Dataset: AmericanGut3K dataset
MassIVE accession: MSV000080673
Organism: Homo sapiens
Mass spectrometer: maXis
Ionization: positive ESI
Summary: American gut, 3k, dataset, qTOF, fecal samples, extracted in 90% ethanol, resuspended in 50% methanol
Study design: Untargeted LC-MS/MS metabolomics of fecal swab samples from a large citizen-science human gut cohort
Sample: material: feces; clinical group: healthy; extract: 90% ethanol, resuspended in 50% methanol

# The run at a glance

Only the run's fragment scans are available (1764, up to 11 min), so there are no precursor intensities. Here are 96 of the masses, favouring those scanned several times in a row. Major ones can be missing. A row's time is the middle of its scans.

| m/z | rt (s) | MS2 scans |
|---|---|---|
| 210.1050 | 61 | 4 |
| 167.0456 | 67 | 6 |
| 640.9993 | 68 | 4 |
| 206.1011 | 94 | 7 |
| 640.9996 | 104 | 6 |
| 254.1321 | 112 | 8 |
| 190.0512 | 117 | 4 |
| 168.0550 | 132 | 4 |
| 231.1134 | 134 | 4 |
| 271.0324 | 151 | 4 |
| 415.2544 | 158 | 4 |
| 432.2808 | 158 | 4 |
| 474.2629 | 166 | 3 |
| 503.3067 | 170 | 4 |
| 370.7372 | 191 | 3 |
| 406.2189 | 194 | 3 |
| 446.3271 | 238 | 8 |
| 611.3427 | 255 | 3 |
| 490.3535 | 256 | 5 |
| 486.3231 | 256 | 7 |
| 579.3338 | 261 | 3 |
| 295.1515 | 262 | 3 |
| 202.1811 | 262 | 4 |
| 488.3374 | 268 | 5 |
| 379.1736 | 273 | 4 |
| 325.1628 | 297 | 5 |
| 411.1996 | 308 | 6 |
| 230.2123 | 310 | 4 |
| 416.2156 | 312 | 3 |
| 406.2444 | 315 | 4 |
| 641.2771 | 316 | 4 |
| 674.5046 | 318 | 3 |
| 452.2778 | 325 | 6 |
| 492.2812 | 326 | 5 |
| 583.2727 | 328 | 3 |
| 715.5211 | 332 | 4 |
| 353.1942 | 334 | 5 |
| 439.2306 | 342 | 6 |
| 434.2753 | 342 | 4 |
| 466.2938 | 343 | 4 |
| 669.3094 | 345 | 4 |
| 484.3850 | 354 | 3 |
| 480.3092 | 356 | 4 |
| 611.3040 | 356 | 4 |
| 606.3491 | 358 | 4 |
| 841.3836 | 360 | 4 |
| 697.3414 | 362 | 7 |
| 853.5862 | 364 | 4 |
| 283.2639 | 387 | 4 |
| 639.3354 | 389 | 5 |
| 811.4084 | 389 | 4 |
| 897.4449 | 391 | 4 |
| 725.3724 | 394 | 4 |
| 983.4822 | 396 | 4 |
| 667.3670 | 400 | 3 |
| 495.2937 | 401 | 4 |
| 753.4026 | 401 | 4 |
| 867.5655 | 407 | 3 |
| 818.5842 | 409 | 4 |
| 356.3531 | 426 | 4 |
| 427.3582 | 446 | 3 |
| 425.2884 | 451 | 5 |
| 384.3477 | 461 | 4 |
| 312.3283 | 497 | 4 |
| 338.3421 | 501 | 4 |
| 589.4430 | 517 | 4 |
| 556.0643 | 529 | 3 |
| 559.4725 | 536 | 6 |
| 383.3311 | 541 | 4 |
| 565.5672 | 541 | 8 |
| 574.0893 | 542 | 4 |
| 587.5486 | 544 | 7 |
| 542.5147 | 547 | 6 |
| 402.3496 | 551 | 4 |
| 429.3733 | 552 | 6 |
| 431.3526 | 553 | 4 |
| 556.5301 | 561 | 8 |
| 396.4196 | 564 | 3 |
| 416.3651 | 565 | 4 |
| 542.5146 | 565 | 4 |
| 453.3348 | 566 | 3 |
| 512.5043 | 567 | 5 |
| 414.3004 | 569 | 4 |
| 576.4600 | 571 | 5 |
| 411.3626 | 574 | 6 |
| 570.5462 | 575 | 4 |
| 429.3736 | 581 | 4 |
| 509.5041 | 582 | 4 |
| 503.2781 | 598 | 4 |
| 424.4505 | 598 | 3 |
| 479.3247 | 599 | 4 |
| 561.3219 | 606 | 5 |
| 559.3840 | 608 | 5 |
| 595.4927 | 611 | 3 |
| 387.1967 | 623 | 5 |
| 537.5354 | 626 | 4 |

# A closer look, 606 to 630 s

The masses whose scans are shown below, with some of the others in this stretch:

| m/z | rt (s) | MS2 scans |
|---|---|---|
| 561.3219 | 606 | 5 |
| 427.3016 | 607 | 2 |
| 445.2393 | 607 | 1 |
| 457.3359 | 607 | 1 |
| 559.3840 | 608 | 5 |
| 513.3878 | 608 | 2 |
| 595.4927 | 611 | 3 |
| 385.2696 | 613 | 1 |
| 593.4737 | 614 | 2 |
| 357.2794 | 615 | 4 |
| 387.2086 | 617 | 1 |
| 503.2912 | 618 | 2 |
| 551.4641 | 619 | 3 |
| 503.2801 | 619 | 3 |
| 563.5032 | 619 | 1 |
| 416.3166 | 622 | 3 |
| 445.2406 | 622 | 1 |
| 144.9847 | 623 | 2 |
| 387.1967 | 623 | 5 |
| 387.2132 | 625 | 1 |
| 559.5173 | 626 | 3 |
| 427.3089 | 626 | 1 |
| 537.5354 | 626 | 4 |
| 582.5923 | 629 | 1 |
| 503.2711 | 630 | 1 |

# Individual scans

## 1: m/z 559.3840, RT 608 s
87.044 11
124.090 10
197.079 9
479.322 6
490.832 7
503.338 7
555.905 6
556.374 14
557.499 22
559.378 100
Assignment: Fragments with one fitting formula: 87.044 C4H7O2+.

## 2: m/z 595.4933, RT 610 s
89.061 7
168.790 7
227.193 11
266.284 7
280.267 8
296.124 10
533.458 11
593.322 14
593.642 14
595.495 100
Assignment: Tentative composition C36H67O6+.

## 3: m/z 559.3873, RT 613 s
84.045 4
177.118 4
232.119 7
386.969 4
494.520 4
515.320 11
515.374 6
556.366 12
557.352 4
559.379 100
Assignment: Fragments with one fitting formula: 84.045 C4H6NO+. Possible markers: 84.045 (glutamate or glutamine fragment).

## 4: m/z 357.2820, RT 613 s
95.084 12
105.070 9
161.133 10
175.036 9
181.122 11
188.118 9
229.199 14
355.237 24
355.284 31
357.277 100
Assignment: Fragments with one fitting formula: 105.070 C8H9+.

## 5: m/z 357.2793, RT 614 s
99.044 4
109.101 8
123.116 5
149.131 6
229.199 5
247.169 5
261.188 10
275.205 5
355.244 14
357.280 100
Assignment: Tentative composition C24H37O2+.

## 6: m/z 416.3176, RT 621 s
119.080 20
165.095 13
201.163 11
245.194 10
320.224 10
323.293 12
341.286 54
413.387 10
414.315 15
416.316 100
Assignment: Tentatively Glycolithocholic acid, CC(CCC(=O)NCC(=O)O)C1CCC2C3CCC4CC(O)CCC4(C)C3CCC12C or a related isomer (C26H43NO4, [M+H-H2O]+).

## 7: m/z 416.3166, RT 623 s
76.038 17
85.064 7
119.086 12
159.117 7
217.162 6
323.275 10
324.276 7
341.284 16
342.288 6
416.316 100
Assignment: The ion is C26H42NO3+.

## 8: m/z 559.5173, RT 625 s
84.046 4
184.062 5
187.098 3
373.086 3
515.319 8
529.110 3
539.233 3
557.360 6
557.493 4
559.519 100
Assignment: Tentative composition C34H68N2NaO2+. This ion alone may not settle the call.

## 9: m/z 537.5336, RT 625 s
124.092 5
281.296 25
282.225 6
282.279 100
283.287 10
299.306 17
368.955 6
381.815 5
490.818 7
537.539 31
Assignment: Tentatively N-[2-(hexadecanoylamino)ethyl]hexadecanamide, CCCCCCCCCCCCCCCC(=O)NCCNC(=O)CCCCCCCCCCCCCCC or a related isomer (C34H68N2O2, [M+H]+). This scan alone may not settle the call.
Peak assignments:
- 537.539: C34H69N2O2+ precursor
- 299.306: C18H39N2O+
- 282.279: C18H36NO+
- 281.296: C18H37N2+

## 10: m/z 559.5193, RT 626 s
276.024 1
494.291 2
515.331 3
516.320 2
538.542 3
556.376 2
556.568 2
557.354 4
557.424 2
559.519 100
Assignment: Appears at about the same time as scan 9, and the two masses fit one molecule, C34H68N2O2, as [M+H]+ there and [M+Na]+ here. That would make the ion C34H68N2NaO2+.

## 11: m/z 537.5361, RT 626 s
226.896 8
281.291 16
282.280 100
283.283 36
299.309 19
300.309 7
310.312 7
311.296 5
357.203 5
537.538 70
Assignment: Likely formula C34H68N2O2 ([M+H]+, ion C34H69N2O2+). This scan alone may not settle the call.
Possible structures for C34H68N2O2 [M+H]+ (probability):
- N-[2-(hexadecanoylamino)ethyl]hexadecanamide, CCCCCCCCCCCCCCCC(=O)NCCNC(=O)CCCCCCCCCCCCCCC: 45%
- not listed: 55%
Peak assignments:
- 537.538: C34H69N2O2+ precursor
- 311.296: C20H39O2+
- 310.312: C20H40NO+
- 282.280: C18H36NO+

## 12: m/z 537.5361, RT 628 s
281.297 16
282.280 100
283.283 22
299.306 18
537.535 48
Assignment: Tentatively N-[2-(hexadecanoylamino)ethyl]hexadecanamide, CCCCCCCCCCCCCCCC(=O)NCCNC(=O)CCCCCCCCCCCCCCC or a related isomer (C34H68N2O2, [M+H]+).
Peak assignments:
- 537.535: C34H69N2O2+ precursor
- 299.306: C18H39N2O+
- 282.280: C18H36NO+
- 281.297: C18H37N2+

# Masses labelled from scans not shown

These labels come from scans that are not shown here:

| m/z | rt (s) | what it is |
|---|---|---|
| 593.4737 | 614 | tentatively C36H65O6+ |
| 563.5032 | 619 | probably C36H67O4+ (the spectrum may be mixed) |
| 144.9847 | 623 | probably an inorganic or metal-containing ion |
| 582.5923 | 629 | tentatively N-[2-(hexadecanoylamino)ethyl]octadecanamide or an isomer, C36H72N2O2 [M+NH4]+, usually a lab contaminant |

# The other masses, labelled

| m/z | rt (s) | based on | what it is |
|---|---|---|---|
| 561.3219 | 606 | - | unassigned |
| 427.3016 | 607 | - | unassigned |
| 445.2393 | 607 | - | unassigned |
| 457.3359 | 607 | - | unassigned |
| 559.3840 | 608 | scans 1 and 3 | unassigned |
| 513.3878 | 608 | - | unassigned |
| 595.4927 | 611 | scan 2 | tentatively C36H67O6+ |
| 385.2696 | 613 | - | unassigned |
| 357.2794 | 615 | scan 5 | tentatively C24H37O2+ |
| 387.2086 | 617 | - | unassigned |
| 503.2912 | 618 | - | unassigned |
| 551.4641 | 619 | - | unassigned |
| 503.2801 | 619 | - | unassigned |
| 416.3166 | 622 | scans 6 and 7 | tentatively Glycolithocholic acid or an isomer, C26H43NO4 [M+H-H2O]+ |
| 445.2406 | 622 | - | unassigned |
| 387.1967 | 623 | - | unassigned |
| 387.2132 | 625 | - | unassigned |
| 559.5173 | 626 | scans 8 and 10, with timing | probably [M+Na]+ of the molecule that gives 537.5354 (tentatively N-[2-(hexadecanoylamino)ethyl]hexadecanamide or an isomer), usually a lab contaminant |
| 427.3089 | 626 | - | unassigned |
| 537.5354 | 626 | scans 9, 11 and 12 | tentatively N-[2-(hexadecanoylamino)ethyl]hexadecanamide or an isomer, C34H68N2O2 [M+H]+, usually a lab contaminant |
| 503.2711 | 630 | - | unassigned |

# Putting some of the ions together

- At 626 s, 2 masses probably come from one molecule, tentatively N-[2-(hexadecanoylamino)ethyl]hexadecanamide or an isomer (C34H68N2O2), usually a lab contaminant: 537.5354 [M+H]+ and 559.5173 [M+Na]+.